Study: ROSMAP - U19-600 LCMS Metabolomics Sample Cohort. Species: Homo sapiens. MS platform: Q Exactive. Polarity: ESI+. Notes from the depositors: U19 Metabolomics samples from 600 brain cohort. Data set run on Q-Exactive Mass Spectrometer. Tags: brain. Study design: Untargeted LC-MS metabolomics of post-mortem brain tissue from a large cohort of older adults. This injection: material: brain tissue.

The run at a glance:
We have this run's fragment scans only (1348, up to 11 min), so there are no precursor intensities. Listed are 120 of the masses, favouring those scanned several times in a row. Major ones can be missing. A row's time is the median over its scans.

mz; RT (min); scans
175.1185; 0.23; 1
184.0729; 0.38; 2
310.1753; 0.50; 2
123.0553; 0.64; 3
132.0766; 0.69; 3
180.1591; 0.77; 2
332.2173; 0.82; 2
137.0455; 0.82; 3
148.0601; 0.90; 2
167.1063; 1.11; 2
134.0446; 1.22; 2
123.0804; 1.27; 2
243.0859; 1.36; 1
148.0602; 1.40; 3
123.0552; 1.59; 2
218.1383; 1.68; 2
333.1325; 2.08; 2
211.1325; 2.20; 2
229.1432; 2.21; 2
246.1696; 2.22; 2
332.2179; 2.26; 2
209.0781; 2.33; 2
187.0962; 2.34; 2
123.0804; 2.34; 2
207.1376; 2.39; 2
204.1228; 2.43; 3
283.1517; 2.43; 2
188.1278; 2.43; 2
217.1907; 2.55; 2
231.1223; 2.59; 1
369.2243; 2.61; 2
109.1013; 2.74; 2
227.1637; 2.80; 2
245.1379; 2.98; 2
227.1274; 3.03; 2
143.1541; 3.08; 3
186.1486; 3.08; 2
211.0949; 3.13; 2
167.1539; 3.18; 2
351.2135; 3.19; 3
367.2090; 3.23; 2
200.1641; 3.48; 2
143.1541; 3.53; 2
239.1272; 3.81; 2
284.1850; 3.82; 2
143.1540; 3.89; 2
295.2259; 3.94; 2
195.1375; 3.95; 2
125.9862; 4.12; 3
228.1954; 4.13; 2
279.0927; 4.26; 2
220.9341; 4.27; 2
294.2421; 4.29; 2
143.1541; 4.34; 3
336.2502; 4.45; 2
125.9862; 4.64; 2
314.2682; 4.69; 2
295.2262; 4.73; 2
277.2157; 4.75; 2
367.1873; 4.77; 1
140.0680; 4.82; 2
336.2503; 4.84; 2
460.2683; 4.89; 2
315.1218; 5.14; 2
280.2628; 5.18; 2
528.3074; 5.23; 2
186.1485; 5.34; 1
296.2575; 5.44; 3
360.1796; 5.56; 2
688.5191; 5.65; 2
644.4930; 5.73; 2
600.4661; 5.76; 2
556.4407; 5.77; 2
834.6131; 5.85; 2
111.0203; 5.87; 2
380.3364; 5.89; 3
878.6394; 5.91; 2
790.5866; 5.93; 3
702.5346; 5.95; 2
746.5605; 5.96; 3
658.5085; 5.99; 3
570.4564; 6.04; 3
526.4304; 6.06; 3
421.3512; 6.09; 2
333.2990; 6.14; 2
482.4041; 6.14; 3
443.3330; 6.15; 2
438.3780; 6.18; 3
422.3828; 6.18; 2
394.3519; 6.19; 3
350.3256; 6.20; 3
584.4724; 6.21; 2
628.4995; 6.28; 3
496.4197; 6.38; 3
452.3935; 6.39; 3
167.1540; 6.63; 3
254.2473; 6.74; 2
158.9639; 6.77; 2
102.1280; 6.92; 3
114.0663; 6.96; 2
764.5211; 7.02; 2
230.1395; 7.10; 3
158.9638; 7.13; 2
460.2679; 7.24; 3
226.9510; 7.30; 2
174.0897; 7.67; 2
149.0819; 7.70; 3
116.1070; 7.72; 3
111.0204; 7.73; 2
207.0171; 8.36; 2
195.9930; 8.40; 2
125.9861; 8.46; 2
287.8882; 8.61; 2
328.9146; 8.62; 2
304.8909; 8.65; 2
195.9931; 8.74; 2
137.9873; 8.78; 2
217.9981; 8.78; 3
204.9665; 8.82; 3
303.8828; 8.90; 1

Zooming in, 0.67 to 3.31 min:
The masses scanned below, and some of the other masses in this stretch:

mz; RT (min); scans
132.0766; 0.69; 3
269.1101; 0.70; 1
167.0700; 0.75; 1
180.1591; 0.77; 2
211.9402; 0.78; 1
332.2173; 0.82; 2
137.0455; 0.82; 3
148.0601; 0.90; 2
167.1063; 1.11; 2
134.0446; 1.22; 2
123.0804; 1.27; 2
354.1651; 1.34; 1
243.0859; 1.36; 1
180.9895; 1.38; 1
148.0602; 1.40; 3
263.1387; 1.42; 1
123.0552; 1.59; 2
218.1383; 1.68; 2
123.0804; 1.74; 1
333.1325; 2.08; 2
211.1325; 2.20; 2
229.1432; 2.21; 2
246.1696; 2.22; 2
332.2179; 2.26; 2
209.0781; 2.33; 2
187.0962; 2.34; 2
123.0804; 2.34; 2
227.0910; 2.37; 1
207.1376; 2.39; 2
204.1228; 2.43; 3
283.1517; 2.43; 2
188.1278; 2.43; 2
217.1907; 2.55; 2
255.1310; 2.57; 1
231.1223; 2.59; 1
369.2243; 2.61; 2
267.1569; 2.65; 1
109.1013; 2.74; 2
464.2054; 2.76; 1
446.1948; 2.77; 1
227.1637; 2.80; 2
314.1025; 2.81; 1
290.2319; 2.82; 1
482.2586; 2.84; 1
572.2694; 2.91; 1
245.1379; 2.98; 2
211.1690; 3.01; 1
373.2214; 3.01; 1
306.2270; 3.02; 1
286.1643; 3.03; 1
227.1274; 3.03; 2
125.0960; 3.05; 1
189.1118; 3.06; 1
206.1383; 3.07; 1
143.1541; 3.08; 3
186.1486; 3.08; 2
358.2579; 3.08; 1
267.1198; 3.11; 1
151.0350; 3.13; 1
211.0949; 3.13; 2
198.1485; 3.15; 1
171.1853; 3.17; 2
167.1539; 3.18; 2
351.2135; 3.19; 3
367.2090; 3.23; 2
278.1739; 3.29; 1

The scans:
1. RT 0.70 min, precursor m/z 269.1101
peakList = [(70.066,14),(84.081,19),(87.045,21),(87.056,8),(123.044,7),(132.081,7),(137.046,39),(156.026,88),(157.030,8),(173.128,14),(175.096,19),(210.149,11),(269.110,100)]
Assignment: Ion C10H18N2NaO5+, likely [M+Na]+ of C10H18N2O5; structure open. (p = 0.97). Class: Carboxylic acids and derivatives.
Candidates for C10H18N2O5 [M+Na]+, with the chance of each: Ile-Asp, CCC(C)C(N)C(=O)NC(CC(=O)O)C(=O)O: 0.07; aspartylleucine, CC(C)CC(NC(=O)C(N)CC(=O)O)C(=O)O: 0.06; Leu-Asp, CC(C)CC(N)C(=O)NC(CC(=O)O)C(=O)O: 0.03; something else: 0.84
Annotated peaks: 269.110 C10H18N2NaO5+ (precursor); 175.096 C8H15O4+ (C2H3N2NaO lost); 173.128 C8H17N2O2+ (C2HNaO3 lost); 156.026 C4H7NNaO4+; 132.081 C9H10N+; 123.044 C7H7O2+; 87.056 C3H7N2O+; 87.045 C4H7O2+; 84.081 C5H10N+; 70.066 C4H8N+

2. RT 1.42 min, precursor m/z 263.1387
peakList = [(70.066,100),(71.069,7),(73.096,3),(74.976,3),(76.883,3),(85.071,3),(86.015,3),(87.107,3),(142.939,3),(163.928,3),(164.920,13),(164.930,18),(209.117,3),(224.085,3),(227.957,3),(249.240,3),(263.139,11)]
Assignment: Ion C14H19N2O3+, likely [M+H]+ of C14H18N2O3; structure open. (p = 0.97).
Candidates for C14H18N2O3 [M+H]+, with the chance of each: Prolylyphenylalanine, O=C(O)C(Cc1ccccc1)NC(=O)C1CCCN1: 0.46; something else: 0.54
Annotated peaks: 263.139 C14H19N2O3+ (precursor); 70.066 C4H8N+

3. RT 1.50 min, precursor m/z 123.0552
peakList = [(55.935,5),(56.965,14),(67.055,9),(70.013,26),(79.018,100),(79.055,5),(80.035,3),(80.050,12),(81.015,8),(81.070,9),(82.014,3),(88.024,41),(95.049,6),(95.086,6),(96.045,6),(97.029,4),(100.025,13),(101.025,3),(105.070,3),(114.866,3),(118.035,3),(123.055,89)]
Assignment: Ion C6H7N2O+, likely [M+H]+ of C6H6N2O; structure open. (p = 0.93).
Candidates for C6H6N2O [M+H]+, with the chance of each: Nicotinamide, NC(=O)c1cccnc1: 0.40; something else: 0.60
Annotated peaks: 123.055 C6H7N2O+ (precursor); 96.045 C5H6NO+ (HCN lost); 80.050 C5H6N+ (HNCO lost); 79.018 C5H3O+ (CH4N2 lost); 67.055 C5H7+ (CN2O lost)

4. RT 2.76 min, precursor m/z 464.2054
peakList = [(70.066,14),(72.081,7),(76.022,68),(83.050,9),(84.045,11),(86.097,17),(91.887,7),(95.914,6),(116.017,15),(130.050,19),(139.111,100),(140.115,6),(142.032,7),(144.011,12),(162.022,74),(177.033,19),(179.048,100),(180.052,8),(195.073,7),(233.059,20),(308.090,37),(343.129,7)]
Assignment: Ion C19H34N3O8S+, likely [M+H]+ of C19H33N3O8S; structure open. (p = 0.97). Class: Carboxylic acids and derivatives.
Candidates for C19H33N3O8S [M+H]+, with the chance of each: GSHNA, CCCCCC1OC(O)CC1SCC(NC(=O)CCC(N)C(=O)O)C(=O)NCC(=O)O: 0.43; 4-hydroxynonenal glutathione, CCCCCC(O)C(CC=O)SCC(NC(=O)CCC(N)C(=O)O)C(=O)NCC(=O)O: 0.22; CCCCCC(O)CC=C(O)NC(CCC(=O)NC(CS)C(=O)NCC(=O)O)C(=O)O: 0.03; something else: 0.32
Annotated peaks: 308.090 C10H18N3O6S+; 179.048 C5H11N2O3S+; 162.022 C5H8NO3S+; 144.011 C5H6NO2S+; 142.032 C6H8NOS+; 139.111 C9H15O+; 130.050 C5H8NO3+; 116.017 C4H6NOS+; 86.097 C5H12N+; 84.045 C4H6NO+; 83.050 C5H7O+; 76.022 C2H6NS+; 72.081 C4H10N+; 70.066 C4H8N+

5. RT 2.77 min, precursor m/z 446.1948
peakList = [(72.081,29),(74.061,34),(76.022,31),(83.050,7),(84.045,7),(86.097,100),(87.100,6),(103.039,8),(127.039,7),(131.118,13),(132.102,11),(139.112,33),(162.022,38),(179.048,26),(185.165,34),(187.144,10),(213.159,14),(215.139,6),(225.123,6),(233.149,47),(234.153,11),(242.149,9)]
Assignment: C19H31N3O7S, [M+H]+: *NC(CCC(=O)NC(CS)C(=O)NCC(=O)O)C(=O)O with * = one 9:1 acyl chain or an isomer (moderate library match). The chain is known only by its carbons and double bonds.
Annotated peaks: 233.149 C10H21N2O4+; 215.139 C10H19N2O3+; 213.159 C11H21N2O2+; 187.144 C9H19N2O2+; 185.165 C10H21N2O+; 179.048 C5H11N2O3S+; 162.022 C5H8NO3S+; 139.112 C9H15O+; 132.102 C6H14NO2+; 86.097 C5H12N+; 84.045 C4H6NO+; 83.050 C5H7O+; 76.022 C2H6NS+; 74.061 C3H8NO+; 72.081 C4H10N+

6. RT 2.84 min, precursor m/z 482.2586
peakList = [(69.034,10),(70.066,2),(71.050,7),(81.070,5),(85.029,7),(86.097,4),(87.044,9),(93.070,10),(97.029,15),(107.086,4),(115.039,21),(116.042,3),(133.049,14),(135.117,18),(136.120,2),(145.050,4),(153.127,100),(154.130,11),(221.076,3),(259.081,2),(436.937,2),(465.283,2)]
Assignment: Ion C21H40NO11+, likely [M+NH4]+ of C21H36O11; structure open. (p = 0.98).
Candidates for C21H36O11 [M+NH4]+, with the chance of each: C=CC1(C)CCC(C(C)(C)OC2OC(COC3OCC(O)(CO)C3O)C(O)C(O)C2O)O1: 0.13; CC1(C)C2CCC(O)(COC3OC(COC4OCC(O)(CO)C4O)C(O)C(O)C3O)C1C2: 0.04; CC1(C)OC2(C)CCC1CC2OC1OC(COC2OCC(O)(CO)C2O)C(O)C(O)C1O: 0.04; Linalool oxide D 3-[apiosyl-(1->6)-glucoside], C=CC1(C)CCC(OC2OC(COC3OCC(O)(CO)C3O)C(O)C(O)C2O)C(C)(C)O1: 0.04; something else: 0.75
Annotated peaks: 153.127 C10H17O+; 135.117 C10H15+; 133.049 C5H9O4+; 115.039 C5H7O3+; 97.029 C5H5O2+; 93.070 C7H9+; 87.044 C4H7O2+; 85.029 C4H5O2+; 81.070 C6H9+; 71.050 C4H7O+; 69.034 C4H5O+

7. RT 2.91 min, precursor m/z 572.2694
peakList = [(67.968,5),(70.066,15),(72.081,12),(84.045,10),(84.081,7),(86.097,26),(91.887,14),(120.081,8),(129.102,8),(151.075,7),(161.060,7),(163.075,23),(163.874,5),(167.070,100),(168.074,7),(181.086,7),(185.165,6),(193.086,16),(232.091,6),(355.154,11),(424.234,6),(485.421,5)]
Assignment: Composition C27H42NO12+; not identified further. (p = 1.00).
Annotated peaks: 424.234 C22H34NO7+; 193.086 C11H13O3+; 181.086 C10H13O3+; 167.070 C9H11O3+; 163.075 C10H11O2+; 161.060 C10H9O2+; 151.075 C9H11O2+

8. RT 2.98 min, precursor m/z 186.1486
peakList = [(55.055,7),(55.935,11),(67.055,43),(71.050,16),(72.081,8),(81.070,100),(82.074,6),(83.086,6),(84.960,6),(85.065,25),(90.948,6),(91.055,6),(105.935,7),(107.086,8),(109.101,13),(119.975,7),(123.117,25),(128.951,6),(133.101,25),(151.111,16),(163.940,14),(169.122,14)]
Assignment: Ion C10H20NO2+, likely [M+NH4]+ of C10H16O2; structure open. (p = 0.80).
Annotated peaks: 169.122 C10H17O2+ (NH3 lost); 151.111 C10H15O+ (H2O + NH3 lost); 133.101 C10H13+ (2 H2O + NH3 lost); 123.117 C9H15+ (CH5NO2 lost); 109.101 C8H13+ (C2H7NO2 lost); 107.086 C8H11+; 91.055 C7H7+; 85.065 C5H9O+; 83.086 C6H11+; 81.070 C6H9+; 71.050 C4H7O+; 67.055 C5H7+; 55.055 C4H7+

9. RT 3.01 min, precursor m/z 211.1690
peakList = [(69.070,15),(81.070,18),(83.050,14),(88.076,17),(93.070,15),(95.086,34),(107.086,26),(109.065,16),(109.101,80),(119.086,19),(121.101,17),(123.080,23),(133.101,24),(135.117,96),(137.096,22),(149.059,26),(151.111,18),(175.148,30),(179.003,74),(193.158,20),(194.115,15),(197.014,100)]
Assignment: Ion C13H23O2+, likely [M+H]+ of C13H22O2; structure open. (p = 0.98).
Annotated peaks: 193.158 C13H21O+ (H2O lost); 175.148 C13H19+ (2 H2O lost); 151.111 C10H15O+ (C3H8O lost); 137.096 C9H13O+ (C4H10O lost); 135.117 C10H15+ (C3H8O2 lost); 133.101 C10H13+; 123.080 C8H11O+ (C5H12O lost); 121.101 C9H13+ (C4H10O2 lost); 109.101 C8H13+; 109.065 C7H9O+; 107.086 C8H11+; 95.086 C7H11+; 93.070 C7H9+; 83.050 C5H7O+; 81.070 C6H9+; 69.070 C5H9+

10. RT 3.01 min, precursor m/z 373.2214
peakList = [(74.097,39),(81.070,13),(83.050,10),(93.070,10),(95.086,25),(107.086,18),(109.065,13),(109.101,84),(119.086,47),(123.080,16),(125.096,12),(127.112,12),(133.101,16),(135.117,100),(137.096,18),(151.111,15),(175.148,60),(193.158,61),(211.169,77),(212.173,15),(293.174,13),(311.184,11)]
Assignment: Ion C19H33O7+, likely [M+H]+ of C19H32O7; structure open. (p = 0.93).
Candidates for C19H32O7 [M+H]+, with the chance of each: CC1=CC(=O)CC(C)(C)C1CCC(C)OC1OC(CO)C(O)C(O)C1O: 0.12; something else: 0.88
Annotated peaks: 293.174 C17H25O4+; 211.169 C13H23O2+; 193.158 C13H21O+; 175.148 C13H19+; 151.111 C10H15O+; 137.096 C9H13O+; 135.117 C10H15+; 133.101 C10H13+; 127.112 C8H15O+; 125.096 C8H13O+; 123.080 C8H11O+; 119.086 C9H11+; 109.101 C8H13+; 109.065 C7H9O+; 107.086 C8H11+; 95.086 C7H11+; 93.070 C7H9+; 83.050 C5H7O+; 81.070 C6H9+

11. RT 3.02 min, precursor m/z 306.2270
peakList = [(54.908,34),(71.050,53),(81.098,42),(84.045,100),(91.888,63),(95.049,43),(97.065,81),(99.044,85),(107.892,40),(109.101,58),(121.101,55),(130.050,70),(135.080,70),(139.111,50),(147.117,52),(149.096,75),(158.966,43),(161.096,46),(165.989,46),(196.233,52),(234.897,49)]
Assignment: Best ion formula, uncertain: C15H32NO5+. This scan alone may not settle the call. (p = 0.76).
Annotated peaks: 161.096 C11H13O+; 149.096 C10H13O+; 147.117 C11H15+; 139.111 C9H15O+; 135.080 C9H11O+; 130.050 C5H8NO3+; 121.101 C9H13+; 109.101 C8H13+; 99.044 C5H7O2+; 97.065 C6H9O+; 95.049 C6H7O+; 84.045 C4H6NO+; 71.050 C4H7O+

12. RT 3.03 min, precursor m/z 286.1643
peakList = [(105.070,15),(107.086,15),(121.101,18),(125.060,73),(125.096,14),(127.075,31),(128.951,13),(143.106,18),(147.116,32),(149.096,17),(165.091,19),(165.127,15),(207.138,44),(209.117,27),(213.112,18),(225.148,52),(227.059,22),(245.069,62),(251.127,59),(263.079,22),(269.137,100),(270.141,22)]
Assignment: Ion C14H24NO5+, likely [M+NH4]+ of C14H20O5; structure open. (p = 0.95).
Annotated peaks: 251.127 C14H19O4+ (H2O + NH3 lost); 225.148 C13H21O3+ (CH3NO2 lost); 213.112 C11H17O4+ (C3H7NO lost); 209.117 C12H17O3+ (C2H7NO2 lost); 207.138 C13H19O2+ (CH5NO3 lost); 165.127 C11H17O+; 165.091 C10H13O2+; 149.096 C10H13O+; 147.116 C11H15+; 143.106 C8H15O2+; 127.075 C7H11O2+; 125.096 C8H13O+; 125.060 C7H9O2+; 121.101 C9H13+; 107.086 C8H11+; 105.070 C8H9+

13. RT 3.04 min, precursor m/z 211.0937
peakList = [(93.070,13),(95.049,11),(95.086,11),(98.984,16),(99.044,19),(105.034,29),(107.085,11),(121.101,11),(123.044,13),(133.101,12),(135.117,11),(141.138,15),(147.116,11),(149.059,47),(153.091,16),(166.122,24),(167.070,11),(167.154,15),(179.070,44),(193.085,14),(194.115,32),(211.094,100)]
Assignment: Best ion formula, uncertain: C9H16NaO4+. This scan alone may not settle the call.

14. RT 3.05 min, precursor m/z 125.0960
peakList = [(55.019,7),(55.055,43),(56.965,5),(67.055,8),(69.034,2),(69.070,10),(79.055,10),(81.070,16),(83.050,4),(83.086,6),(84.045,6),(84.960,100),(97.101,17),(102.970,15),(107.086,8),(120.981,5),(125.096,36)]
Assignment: Ion C8H13O+, likely [M+H]+ of C8H12O; structure open.

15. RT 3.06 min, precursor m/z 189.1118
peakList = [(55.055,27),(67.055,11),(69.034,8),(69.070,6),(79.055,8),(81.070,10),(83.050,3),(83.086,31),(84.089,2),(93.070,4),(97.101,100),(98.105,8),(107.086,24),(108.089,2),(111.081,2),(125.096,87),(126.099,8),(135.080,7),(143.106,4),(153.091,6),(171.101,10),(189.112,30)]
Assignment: Putatively Azelaic acid (C9H16O4, [M+H]+): O=C(O)CCCCCCCC(=O)O.
Annotated peaks: 189.112 C9H17O4+ (precursor); 171.101 C9H15O3+ (H2O lost); 153.091 C9H13O2+ (2 H2O lost); 143.106 C8H15O2+ (CH2O2 lost); 135.080 C9H11O+ (3 H2O lost); 125.096 C8H13O+ (CH2O2 + H2O lost); 111.081 C7H11O+ (C2H6O3 lost); 107.086 C8H11+; 97.101 C7H13+ (C2H4O4 lost); 93.070 C7H9+; 83.086 C6H11+; 83.050 C5H7O+; 81.070 C6H9+; 79.055 C6H7+; 69.070 C5H9+; 69.034 C4H5O+; 67.055 C5H7+; 55.055 C4H7+

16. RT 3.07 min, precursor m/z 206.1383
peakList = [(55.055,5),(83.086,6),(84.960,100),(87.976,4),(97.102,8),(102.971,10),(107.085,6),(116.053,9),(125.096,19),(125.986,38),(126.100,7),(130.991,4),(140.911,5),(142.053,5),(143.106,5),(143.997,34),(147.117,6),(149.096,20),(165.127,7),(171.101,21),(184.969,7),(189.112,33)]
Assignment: Comes out with scan 15, and the two masses fit one molecule, C9H16O4, as [M+H]+ there and [M+NH4]+ here. The ion is then C9H20NO4+.

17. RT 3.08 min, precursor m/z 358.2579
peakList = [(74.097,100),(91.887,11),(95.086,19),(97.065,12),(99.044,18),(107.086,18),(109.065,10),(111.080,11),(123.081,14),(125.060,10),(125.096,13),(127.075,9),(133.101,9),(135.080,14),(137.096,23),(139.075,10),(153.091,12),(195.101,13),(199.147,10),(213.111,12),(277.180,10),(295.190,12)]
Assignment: Best ion formula, uncertain: C19H36NO5+. (p = 0.72).
Annotated peaks: 295.190 C17H27O4+; 277.180 C17H25O3+; 195.101 C11H15O3+; 153.091 C9H13O2+; 139.075 C8H11O2+; 137.096 C9H13O+; 135.080 C9H11O+; 133.101 C10H13+; 127.075 C7H11O2+; 125.096 C8H13O+; 125.060 C7H9O2+; 123.081 C8H11O+; 111.080 C7H11O+; 109.065 C7H9O+; 107.086 C8H11+; 99.044 C5H7O2+; 97.065 C6H9O+; 95.086 C7H11+; 74.097 C4H12N+

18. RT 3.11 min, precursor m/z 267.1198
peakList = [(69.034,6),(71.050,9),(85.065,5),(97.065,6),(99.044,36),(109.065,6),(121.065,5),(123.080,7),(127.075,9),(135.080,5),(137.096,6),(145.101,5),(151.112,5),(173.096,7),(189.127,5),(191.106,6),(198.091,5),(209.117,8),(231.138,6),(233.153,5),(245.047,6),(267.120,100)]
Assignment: Best ion formula, uncertain: C12H20NaO5+. (p = 0.56).
Annotated peaks: 267.120 C12H20NaO5+ (precursor); 209.117 C12H17O3+; 191.106 C12H15O2+; 173.096 C12H13O+; 151.112 C10H15O+; 145.101 C11H13+; 137.096 C9H13O+; 135.080 C9H11O+; 127.075 C7H11O2+; 123.080 C8H11O+; 121.065 C8H9O+; 109.065 C7H9O+; 99.044 C5H7O2+; 97.065 C6H9O+; 85.065 C5H9O+; 71.050 C4H7O+; 69.034 C4H5O+

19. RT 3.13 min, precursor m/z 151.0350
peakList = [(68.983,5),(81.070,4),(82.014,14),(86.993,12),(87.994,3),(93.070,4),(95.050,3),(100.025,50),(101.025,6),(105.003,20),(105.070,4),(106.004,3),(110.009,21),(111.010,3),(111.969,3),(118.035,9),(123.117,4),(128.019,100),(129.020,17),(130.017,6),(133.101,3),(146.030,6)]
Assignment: Probably not a sample metabolite as such: magnesium adduct ion, MgC5H7N2O2+. (p = 0.79)

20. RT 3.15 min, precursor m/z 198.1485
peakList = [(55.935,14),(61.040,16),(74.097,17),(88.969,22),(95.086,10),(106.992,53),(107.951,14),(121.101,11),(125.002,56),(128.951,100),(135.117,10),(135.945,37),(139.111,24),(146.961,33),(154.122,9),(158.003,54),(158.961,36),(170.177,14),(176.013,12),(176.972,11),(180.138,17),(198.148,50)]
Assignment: Best ion formula, uncertain: C11H20NO2+. This scan alone may not settle the call. Some main peaks are unassigned, so the spectrum may be mixed.

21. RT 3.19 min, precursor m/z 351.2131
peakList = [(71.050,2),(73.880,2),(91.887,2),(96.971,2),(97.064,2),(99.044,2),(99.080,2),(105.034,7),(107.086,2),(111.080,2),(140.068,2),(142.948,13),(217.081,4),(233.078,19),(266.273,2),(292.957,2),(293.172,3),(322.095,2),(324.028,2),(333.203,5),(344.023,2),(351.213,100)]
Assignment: Best ion formula, uncertain: C18H32NaO5+. This scan alone may not settle the call.

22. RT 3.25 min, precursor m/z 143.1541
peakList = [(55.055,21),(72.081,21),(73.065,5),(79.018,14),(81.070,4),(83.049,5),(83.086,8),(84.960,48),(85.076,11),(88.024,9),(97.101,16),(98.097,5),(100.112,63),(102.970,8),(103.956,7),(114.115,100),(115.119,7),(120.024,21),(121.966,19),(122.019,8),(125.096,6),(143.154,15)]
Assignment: Ion C8H19N2+, likely [M+H]+ of C8H18N2; structure open. (p = 0.72).
Annotated peaks: 143.154 C8H19N2+ (precursor); 100.112 C6H14N+ (C2H5N lost); 98.097 C6H12N+ (C2H7N lost); 97.101 C7H13+ (CH6N2 lost); 85.076 C4H9N2+ (C4H10 lost); 83.086 C6H11+ (C2H8N2 lost); 72.081 C4H10N+ (C4H9N lost); 55.055 C4H7+ (C4H12N2 lost)

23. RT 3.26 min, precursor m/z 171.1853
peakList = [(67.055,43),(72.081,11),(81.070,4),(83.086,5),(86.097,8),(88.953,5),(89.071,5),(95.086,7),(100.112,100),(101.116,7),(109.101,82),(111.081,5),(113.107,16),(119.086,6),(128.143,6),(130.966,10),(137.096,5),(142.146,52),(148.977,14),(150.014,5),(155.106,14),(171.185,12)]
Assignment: Ion C10H23N2+, likely [M+H]+ of C10H22N2; structure open. (p = 0.85).
Annotated peaks: 171.185 C10H23N2+ (precursor); 128.143 C8H18N+ (C2H5N lost); 113.107 C6H13N2+ (C4H10 lost); 100.112 C6H14N+ (C4H9N lost); 86.097 C5H12N+ (C5H11N lost); 83.086 C6H11+ (C4H12N2 lost); 81.070 C6H9+; 72.081 C4H10N+ (C6H13N lost); 67.055 C5H7+

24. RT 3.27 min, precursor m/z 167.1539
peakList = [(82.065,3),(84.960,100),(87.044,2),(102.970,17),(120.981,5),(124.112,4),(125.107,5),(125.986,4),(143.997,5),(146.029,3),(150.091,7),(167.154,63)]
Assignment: Best ion formula, uncertain: C10H19N2+. This spectrum alone may not be enough to confirm it. Some main peaks are unassigned, so the spectrum may be mixed.

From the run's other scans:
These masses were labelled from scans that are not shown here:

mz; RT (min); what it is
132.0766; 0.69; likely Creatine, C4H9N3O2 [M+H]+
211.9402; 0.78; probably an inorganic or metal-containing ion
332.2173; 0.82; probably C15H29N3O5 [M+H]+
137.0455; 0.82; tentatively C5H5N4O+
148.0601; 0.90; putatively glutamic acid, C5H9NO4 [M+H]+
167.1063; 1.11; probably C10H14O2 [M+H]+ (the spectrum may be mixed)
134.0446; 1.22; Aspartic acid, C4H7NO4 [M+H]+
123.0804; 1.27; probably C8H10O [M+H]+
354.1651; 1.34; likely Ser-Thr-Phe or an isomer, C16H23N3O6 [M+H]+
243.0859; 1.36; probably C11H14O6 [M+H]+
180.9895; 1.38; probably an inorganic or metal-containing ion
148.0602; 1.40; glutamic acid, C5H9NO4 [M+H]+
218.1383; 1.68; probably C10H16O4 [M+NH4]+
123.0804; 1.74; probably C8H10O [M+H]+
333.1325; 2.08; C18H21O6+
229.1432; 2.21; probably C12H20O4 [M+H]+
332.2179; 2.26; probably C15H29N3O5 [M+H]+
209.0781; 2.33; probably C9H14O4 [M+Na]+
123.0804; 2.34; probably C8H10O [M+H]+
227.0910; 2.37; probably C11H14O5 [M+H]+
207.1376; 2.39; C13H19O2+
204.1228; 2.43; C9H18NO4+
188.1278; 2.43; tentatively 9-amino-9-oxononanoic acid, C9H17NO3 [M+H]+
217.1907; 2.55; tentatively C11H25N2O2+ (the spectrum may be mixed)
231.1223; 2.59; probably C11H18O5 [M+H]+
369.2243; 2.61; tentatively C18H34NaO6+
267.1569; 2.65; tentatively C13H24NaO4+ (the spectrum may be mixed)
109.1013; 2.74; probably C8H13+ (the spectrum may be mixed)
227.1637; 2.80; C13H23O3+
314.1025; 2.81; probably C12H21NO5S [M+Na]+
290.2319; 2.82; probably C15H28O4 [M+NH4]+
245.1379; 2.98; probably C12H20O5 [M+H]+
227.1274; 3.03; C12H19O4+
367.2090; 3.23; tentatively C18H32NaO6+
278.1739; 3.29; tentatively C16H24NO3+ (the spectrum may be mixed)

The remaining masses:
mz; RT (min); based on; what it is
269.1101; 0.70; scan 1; probably C10H18N2O5 [M+Na]+
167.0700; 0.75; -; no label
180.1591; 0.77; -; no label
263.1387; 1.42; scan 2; probably C14H18N2O3 [M+H]+
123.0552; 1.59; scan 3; probably C6H6N2O [M+H]+
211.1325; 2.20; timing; probably [M+H-H2O]+ of the molecule that gives 229.1432 (C12H20O4)
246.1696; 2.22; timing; probably [M+NH4]+ of the molecule that gives 229.1432 (C12H20O4)
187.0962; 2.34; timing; probably [M+H]+ of the molecule that gives 209.0781 (C9H14O4)
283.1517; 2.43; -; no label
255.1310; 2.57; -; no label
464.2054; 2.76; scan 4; probably C19H33N3O8S [M+H]+
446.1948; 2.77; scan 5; probably C19H31N3O7S [M+H]+
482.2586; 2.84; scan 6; probably C21H36O11 [M+NH4]+
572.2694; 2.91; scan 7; C27H42NO12+
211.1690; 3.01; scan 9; probably C13H22O2 [M+H]+
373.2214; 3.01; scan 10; probably C19H32O7 [M+H]+
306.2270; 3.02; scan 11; tentatively C15H32NO5+
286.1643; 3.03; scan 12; probably C14H20O5 [M+NH4]+
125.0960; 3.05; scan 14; probably C8H12O [M+H]+
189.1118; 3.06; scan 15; putatively Azelaic acid, C9H16O4 [M+H]+
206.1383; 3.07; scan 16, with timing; probably [M+NH4]+ of the molecule that gives 189.1118 (putatively Azelaic acid)
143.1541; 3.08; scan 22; probably C8H18N2 [M+H]+
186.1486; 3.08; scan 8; probably C10H16O2 [M+NH4]+
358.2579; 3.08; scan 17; tentatively C19H36NO5+
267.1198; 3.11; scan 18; tentatively C12H20NaO5+
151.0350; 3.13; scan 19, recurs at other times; probably a magnesium adduct ion (perhaps background, or a peak's tail)
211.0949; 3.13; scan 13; tentatively C9H16NaO4+
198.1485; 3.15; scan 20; tentatively C11H20NO2+ (the spectrum may be mixed)
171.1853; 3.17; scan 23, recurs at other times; probably C10H22N2 [M+H]+ (perhaps background, or a peak's tail)
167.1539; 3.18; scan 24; tentatively C10H19N2+ (the spectrum may be mixed)
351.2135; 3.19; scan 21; tentatively C18H32NaO5+

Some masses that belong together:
- At 2.21 min, 3 masses probably come from one molecule, C12H20O4: 229.1432 [M+H]+, 246.1696 [M+NH4]+ and 211.1325 [M+H-H2O]+.
- At 2.33 min, 2 masses probably come from one molecule, C9H14O4: 209.0781 [M+Na]+ and 187.0962 [M+H]+.
- At 3.06 min, 2 masses probably come from one molecule, putatively Azelaic acid (C9H16O4): 189.1118 [M+H]+ and 206.1383 [M+NH4]+.